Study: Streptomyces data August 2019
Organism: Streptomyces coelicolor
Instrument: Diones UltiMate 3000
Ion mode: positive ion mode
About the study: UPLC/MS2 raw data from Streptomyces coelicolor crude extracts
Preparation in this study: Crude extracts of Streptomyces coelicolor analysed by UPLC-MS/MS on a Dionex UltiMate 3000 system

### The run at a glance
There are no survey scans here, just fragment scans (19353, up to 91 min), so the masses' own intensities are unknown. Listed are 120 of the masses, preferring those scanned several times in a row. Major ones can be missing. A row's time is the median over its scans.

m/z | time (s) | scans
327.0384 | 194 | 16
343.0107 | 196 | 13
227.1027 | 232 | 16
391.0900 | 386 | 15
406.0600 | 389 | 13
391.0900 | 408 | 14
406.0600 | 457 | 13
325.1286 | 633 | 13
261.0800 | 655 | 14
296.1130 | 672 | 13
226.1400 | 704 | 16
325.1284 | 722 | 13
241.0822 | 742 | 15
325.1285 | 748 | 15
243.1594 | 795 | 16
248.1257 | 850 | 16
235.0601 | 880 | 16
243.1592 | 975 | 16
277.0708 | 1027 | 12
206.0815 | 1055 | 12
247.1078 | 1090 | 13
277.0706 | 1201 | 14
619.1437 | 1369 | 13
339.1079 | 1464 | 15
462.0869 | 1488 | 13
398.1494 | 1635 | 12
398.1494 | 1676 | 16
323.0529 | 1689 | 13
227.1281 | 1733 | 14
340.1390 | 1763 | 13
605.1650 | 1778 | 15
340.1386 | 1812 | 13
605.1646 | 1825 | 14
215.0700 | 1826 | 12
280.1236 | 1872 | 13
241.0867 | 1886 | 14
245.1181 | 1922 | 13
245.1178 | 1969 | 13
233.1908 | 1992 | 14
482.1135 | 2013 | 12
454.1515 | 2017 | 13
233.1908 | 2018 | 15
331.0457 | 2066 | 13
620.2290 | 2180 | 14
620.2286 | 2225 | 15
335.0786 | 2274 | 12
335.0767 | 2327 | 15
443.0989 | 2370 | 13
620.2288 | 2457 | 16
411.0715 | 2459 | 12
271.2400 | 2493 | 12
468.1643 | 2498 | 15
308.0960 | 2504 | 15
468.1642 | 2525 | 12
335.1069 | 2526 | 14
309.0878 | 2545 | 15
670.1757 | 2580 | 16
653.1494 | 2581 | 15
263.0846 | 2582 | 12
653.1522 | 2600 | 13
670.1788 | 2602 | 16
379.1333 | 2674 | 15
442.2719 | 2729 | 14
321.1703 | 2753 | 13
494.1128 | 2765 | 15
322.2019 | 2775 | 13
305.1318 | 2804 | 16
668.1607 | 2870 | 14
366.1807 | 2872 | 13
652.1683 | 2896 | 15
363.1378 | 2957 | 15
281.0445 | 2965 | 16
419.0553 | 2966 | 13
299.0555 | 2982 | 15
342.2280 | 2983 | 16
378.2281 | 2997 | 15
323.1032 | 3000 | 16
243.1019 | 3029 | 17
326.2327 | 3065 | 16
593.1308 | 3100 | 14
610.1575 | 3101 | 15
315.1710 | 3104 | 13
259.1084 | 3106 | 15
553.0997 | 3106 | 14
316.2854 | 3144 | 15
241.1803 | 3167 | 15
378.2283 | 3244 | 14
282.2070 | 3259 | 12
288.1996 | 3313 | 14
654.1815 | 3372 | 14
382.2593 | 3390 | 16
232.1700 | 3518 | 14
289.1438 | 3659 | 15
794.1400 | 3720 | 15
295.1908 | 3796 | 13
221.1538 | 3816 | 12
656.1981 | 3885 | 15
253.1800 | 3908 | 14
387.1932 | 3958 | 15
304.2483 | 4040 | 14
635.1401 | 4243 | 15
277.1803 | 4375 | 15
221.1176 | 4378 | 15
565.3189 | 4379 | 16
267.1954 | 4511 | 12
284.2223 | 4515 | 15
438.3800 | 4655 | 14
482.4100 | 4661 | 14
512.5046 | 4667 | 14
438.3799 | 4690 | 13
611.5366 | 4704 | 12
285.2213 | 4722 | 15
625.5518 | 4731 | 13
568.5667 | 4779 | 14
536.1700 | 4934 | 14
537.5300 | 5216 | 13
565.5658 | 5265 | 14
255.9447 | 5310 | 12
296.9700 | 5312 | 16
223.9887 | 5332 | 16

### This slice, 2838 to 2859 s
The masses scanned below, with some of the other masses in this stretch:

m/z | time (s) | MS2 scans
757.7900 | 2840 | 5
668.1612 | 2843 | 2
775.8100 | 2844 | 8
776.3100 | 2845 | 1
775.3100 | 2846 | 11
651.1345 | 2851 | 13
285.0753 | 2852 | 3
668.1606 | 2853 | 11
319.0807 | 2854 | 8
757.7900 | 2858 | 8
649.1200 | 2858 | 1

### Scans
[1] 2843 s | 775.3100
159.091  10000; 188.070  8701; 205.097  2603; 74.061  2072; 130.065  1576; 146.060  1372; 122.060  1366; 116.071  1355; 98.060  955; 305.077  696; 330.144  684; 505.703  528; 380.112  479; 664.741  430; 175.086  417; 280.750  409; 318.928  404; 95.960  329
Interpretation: Tentative composition C42H43N6O9+. (p = 0.52).
Annotated peaks: 330.144: C17H20N3O4+; 205.097: C11H13N2O2+; 188.070: C11H10NO2+; 175.086: C10H11N2O+; 159.091: C10H11N2+; 146.060: C9H8NO+; 130.065: C9H8N+; 122.060: C7H8NO+; 116.071: C5H10NO2+; 98.060: C5H8NO+; 74.061: C3H8NO+

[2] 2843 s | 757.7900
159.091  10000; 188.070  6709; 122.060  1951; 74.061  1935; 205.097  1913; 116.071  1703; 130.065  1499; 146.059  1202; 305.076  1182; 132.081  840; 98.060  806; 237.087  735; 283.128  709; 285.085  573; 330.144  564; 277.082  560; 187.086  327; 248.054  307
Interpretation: Small ions: 159.091 C10H11N2+, 132.081 C9H10N+, 130.065 C9H8N+, 122.060 C7H8NO+, 116.071 C5H10NO2+, 98.060 C5H8NO+, 74.061 C3H8NO+. Often a marker: 159.091 (tryptophan immonium); isomers are possible. No formula scored well. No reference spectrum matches.

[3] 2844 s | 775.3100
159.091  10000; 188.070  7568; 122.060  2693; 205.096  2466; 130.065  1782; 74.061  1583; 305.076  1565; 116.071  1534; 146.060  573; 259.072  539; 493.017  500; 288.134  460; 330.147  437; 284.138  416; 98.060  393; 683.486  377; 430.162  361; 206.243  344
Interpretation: Tentative composition C42H43N6O9+. (p = 0.52).
Annotated peaks: 305.076: C14H13N2O6+; 288.134: C15H18N3O3+; 284.138: C16H18N3O2+; 205.096: C11H13N2O2+; 188.070: C11H10NO2+; 159.091: C10H11N2+; 146.060: C9H8NO+; 130.065: C9H8N+; 122.060: C7H8NO+; 116.071: C5H10NO2+; 74.061: C3H8NO+

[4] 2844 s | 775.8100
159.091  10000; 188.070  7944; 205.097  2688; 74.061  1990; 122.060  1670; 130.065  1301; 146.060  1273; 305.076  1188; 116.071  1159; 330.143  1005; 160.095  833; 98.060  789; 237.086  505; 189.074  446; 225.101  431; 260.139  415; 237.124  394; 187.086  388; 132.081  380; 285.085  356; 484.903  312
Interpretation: Small ions: 159.091 C10H11N2+, 130.065 C9H8N+, 122.060 C7H8NO+, 116.071 C5H10NO2+, 98.060 C5H8NO+, 74.061 C3H8NO+. Often a marker: 159.091 (tryptophan immonium); isomers are possible. No formula scored well. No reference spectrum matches.

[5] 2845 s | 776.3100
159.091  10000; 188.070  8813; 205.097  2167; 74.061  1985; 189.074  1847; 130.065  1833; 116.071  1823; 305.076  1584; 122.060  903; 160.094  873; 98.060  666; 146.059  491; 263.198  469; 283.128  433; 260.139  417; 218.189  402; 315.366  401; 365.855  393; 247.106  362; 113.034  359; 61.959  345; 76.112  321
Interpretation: Small ions: 159.091 C10H11N2+, 130.065 C9H8N+, 116.071 C5H10NO2+, 98.060 C5H8NO+, 74.061 C3H8NO+. Often a marker: 159.091 (tryptophan immonium), 130.065 (indole methylene); isomers are possible. No formula scored well. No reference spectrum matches.

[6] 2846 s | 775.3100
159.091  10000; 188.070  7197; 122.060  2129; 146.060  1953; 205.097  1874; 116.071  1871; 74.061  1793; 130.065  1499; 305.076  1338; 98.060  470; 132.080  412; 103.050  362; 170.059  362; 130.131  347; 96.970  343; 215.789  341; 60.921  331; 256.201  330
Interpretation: Tentative composition C42H43N6O9+. (p = 0.52).
Annotated peaks: 305.076: C14H13N2O6+; 205.097: C11H13N2O2+; 188.070: C11H10NO2+; 159.091: C10H11N2+; 146.060: C9H8NO+; 132.080: C9H10N+; 130.065: C9H8N+; 122.060: C7H8NO+; 116.071: C5H10NO2+; 98.060: C5H8NO+; 74.061: C3H8NO+

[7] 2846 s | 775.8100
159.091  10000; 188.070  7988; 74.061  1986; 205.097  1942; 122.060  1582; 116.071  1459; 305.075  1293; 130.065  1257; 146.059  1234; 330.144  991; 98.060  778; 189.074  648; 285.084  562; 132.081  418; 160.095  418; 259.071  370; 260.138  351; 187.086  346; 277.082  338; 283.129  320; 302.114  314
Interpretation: Small ions: 159.091 C10H11N2+, 130.065 C9H8N+, 122.060 C7H8NO+, 116.071 C5H10NO2+, 98.060 C5H8NO+, 74.061 C3H8NO+. Often a marker: 159.091 (tryptophan immonium); isomers are possible. No formula scored well. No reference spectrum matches.

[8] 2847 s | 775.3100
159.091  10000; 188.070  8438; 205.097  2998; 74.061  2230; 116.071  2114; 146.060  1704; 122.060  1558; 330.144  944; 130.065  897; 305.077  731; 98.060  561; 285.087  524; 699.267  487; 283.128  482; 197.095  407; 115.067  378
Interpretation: Tentative composition C42H43N6O9+. (p = 0.52).
Annotated peaks: 330.144: C17H20N3O4+; 283.128: C13H19N2O5+; 205.097: C11H13N2O2+; 197.095: C14H13O+; 188.070: C11H10NO2+; 159.091: C10H11N2+; 146.060: C9H8NO+; 130.065: C9H8N+; 122.060: C7H8NO+; 116.071: C5H10NO2+; 98.060: C5H8NO+; 74.061: C3H8NO+

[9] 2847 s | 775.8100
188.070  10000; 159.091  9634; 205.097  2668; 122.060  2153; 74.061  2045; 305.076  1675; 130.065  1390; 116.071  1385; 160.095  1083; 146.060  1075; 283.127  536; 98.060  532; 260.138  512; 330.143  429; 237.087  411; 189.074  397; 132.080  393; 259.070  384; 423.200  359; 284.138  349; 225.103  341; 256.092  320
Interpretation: Small ions: 159.091 C10H11N2+, 130.065 C9H8N+, 116.071 C5H10NO2+, 98.060 C5H8NO+, 74.061 C3H8NO+. Often a marker: 159.091 (tryptophan immonium); isomers are possible. No formula scored well. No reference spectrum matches.

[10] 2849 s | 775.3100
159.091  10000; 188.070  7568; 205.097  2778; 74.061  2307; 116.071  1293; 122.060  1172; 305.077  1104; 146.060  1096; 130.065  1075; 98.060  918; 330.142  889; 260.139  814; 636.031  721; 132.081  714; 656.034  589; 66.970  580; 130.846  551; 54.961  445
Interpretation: Tentative composition C42H43N6O9+. (p = 0.52).
Annotated peaks: 260.139: C14H18N3O2+; 205.097: C11H13N2O2+; 188.070: C11H10NO2+; 159.091: C10H11N2+; 146.060: C9H8NO+; 132.081: C9H10N+; 130.065: C9H8N+; 122.060: C7H8NO+; 116.071: C5H10NO2+; 98.060: C5H8NO+; 74.061: C3H8NO+

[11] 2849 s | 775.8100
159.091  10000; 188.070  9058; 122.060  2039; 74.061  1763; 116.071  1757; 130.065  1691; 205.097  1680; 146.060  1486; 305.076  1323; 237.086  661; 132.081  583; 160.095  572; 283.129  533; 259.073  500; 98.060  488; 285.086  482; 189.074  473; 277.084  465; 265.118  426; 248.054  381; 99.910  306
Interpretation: Small ions: 159.091 C10H11N2+, 132.081 C9H10N+, 130.065 C9H8N+, 122.060 C7H8NO+, 116.071 C5H10NO2+, 74.061 C3H8NO+. Often a marker: 159.091 (tryptophan immonium), 130.065 (indole methylene); isomers are possible. No formula scored well. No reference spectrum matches.

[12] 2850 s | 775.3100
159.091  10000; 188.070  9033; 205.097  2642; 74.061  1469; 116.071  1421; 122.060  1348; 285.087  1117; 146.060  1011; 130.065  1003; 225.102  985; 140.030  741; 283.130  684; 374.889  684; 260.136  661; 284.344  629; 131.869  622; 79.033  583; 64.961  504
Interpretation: Tentative composition C42H43N6O9+. (p = 0.52).
Annotated peaks: 225.102: C14H13N2O+; 205.097: C11H13N2O2+; 188.070: C11H10NO2+; 159.091: C10H11N2+; 146.060: C9H8NO+; 130.065: C9H8N+; 122.060: C7H8NO+; 116.071: C5H10NO2+; 74.061: C3H8NO+

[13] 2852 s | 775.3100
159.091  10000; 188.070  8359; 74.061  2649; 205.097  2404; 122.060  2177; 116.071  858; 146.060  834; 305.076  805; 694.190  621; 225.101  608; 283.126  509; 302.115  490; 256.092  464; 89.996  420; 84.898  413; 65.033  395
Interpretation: Tentative composition C42H43N6O9+. (p = 0.52).
Annotated peaks: 256.092: C10H14N3O5+; 205.097: C11H13N2O2+; 188.070: C11H10NO2+; 159.091: C10H11N2+; 146.060: C9H8NO+; 122.060: C7H8NO+; 116.071: C5H10NO2+; 74.061: C3H8NO+

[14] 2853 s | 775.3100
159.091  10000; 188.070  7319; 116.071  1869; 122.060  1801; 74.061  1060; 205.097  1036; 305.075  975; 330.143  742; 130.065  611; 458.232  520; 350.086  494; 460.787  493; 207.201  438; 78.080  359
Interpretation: Tentative composition C42H43N6O9+. (p = 0.52).
Annotated peaks: 330.143: C17H20N3O4+; 205.097: C11H13N2O2+; 188.070: C11H10NO2+; 159.091: C10H11N2+; 130.065: C9H8N+; 122.060: C7H8NO+; 116.071: C5H10NO2+; 74.061: C3H8NO+

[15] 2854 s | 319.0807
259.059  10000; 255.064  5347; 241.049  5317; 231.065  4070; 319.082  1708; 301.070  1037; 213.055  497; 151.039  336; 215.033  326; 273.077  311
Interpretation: Likely formula C16H14O7 ([M+H]+, ion C16H15O7+). (p = 0.97).
Structure candidates for C16H14O7 [M+H]+, most likely first: CC1OC(CC(=O)O)CC23OC12C(=O)c1c(O)cccc1C3=O 0.14; CC1OC2CC(=O)OC3(C2)C(=O)c2cccc(O)c2C(=O)C13O 0.06; other 0.80
Annotated peaks: 319.082: C16H15O7+ (precursor); 301.070: C16H13O6+ (loss of H2O); 259.059: C14H11O5+ (loss of C2H4O2); 255.064: C15H11O4+ (loss of CH2O2 + H2O); 241.049: C14H9O4+ (loss of C2H6O3); 231.065: C13H11O4+ (loss of C3H4O3); 213.055: C13H9O3+

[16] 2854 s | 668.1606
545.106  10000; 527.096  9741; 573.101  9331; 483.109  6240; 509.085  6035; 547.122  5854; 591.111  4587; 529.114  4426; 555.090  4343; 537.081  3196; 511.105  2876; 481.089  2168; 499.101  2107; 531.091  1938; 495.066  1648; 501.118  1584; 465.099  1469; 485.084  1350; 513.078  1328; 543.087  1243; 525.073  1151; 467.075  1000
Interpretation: The ion is C32H30NO15+. (p = 0.97).
Annotated peaks: 591.111: C30H23O13+ (loss of C2H7NO2); 573.101: C30H21O12+; 555.090: C30H19O11+; 547.122: C29H23O11+; 545.106: C29H21O11+; 537.081: C30H17O10+; 531.091: C28H19O11+; 529.114: C29H21O10+; 527.096: C29H19O10+; 525.073: C21H19NO15+•; 511.105: C22H23O14+; 509.085: C29H17O9+; 501.118: C28H21O9+; 499.101: C28H19O9+; 495.066: C20H17NO14+•; 485.084: C27H17O9+; 465.099: C21H21O12+

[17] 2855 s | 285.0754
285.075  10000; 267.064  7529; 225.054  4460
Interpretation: Likely formula C16H12O5 ([M+H]+, ion C16H13O5+). (p = 0.78).
Structure candidates for C16H14O6 [M+H-H2O]+, most likely first: Nanaomycin A, CC1OC(CC(=O)O)CC2=C1C(=O)c1c(O)cccc1C2=O 0.11; other 0.89
Annotated peaks: 285.075: C16H13O5+ (precursor); 267.064: C16H11O4+ (loss of H2O); 225.054: C14H9O3+ (loss of C2H4O2)

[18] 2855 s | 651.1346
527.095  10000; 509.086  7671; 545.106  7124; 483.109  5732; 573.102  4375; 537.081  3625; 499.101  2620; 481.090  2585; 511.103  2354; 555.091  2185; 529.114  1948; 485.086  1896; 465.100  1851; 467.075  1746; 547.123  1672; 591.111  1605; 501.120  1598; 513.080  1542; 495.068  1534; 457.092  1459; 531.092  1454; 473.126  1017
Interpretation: Likely formula C32H26O15 ([M+H]+, ion C32H27O15+). (p = 0.96).
Annotated peaks: 591.111: C30H23O13+ (loss of C2H4O2); 573.102: C30H21O12+ (loss of C2H6O3); 555.091: C30H19O11+; 547.123: C29H23O11+; 545.106: C29H21O11+; 537.081: C30H17O10+; 531.092: C28H19O11+; 529.114: C29H21O10+; 527.095: C29H19O10+; 513.080: C28H17O10+; 511.103: C29H19O9+; 509.086: C29H17O9+; 501.120: C28H21O9+; 499.101: C28H19O9+; 485.086: C27H17O9+; 483.109: C28H19O8+; 481.090: C28H17O8+; 467.075: C27H15O8+; 465.100: C21H21O12+; 457.092: C26H17O8+

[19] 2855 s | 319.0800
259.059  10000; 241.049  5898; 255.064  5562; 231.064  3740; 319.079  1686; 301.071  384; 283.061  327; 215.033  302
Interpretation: Likely formula C16H14O7 ([M+H]+, ion C16H15O7+). (p = 0.97).
Structure candidates for C16H14O7 [M+H]+, most likely first: CC1OC(CC(=O)O)CC23OC12C(=O)c1c(O)cccc1C3=O 0.14; CC1OC2CC(=O)OC3(C2)C(=O)c2cccc(O)c2C(=O)C13O 0.06; other 0.80
Annotated peaks: 319.079: C16H15O7+ (precursor); 259.059: C14H11O5+ (loss of C2H4O2); 255.064: C15H11O4+ (loss of CH2O2 + H2O); 241.049: C14H9O4+ (loss of C2H6O3); 231.064: C13H11O4+ (loss of C3H4O3)

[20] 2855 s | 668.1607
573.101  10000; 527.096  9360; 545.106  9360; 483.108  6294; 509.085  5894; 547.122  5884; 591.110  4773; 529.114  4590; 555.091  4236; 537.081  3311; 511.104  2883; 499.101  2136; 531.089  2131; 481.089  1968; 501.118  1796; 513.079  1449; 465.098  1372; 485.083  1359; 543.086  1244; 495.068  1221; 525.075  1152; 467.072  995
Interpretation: Likely formula C32H26O15 ([M+NH4]+, ion C32H30NO15+). (p = 0.97).
Annotated peaks: 591.110: C30H23O13+ (loss of C2H7NO2); 573.101: C30H21O12+; 555.091: C30H19O11+; 547.122: C29H23O11+; 545.106: C29H21O11+; 537.081: C30H17O10+; 531.089: C28H19O11+; 529.114: C29H21O10+; 527.096: C29H19O10+; 525.075: C21H19NO15+•; 511.104: C29H19O9+; 509.085: C29H17O9+; 501.118: C28H21O9+; 499.101: C28H19O9+; 485.083: C27H17O9+; 483.108: C28H19O8+

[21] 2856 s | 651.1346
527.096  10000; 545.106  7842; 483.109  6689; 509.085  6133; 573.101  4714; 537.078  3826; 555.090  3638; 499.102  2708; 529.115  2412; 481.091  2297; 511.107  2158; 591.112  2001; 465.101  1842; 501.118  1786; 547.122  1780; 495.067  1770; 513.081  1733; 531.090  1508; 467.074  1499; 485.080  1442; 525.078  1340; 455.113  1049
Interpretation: Likely formula C32H26O15 ([M+H]+, ion C32H27O15+). (p = 0.96).
Annotated peaks: 591.112: C30H23O13+ (loss of C2H4O2); 573.101: C30H21O12+ (loss of C2H6O3); 555.090: C30H19O11+; 547.122: C29H23O11+; 545.106: C29H21O11+; 537.078: C30H17O10+; 531.090: C28H19O11+; 527.096: C29H19O10+; 525.078: C29H17O10+; 513.081: C28H17O10+; 509.085: C29H17O9+; 501.118: C28H21O9+; 499.102: C28H19O9+; 483.109: C28H19O8+; 481.091: C28H17O8+; 467.074: C27H15O8+; 465.101: C21H21O12+; 455.113: C27H19O7+

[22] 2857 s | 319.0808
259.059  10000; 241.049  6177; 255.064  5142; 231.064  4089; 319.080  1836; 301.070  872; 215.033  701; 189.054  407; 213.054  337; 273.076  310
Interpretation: Likely formula C16H14O7 ([M+H]+, ion C16H15O7+). (p = 0.97).
Structure candidates for C16H14O7 [M+H]+, most likely first: CC1OC(CC(=O)O)CC23OC12C(=O)c1c(O)cccc1C3=O 0.14; CC1OC2CC(=O)OC3(C2)C(=O)c2cccc(O)c2C(=O)C13O 0.06; other 0.80
Annotated peaks: 319.080: C16H15O7+ (precursor); 301.070: C16H13O6+ (loss of H2O); 259.059: C14H11O5+ (loss of C2H4O2); 255.064: C15H11O4+ (loss of CH2O2 + H2O); 241.049: C14H9O4+ (loss of C2H6O3); 231.064: C13H11O4+ (loss of C3H4O3); 215.033: C12H7O4+; 189.054: C11H9O3+

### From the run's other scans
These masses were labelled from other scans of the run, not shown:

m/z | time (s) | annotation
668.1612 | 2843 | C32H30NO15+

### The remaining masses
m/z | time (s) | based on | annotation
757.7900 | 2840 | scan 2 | unknown
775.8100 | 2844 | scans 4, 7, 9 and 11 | unknown
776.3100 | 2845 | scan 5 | unknown
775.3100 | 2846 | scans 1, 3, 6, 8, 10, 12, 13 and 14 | tentatively C42H43N6O9+
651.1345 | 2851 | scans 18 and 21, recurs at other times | probably C32H26O15 [M+H]+ (perhaps background, or a peak's tail)
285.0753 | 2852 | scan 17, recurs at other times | probably C16H12O5 [M+H]+ (perhaps background, or a peak's tail)
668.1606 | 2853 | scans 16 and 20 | probably C32H26O15 [M+NH4]+
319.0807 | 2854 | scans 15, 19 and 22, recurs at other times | probably C16H14O7 [M+H]+ (perhaps background, or a peak's tail)
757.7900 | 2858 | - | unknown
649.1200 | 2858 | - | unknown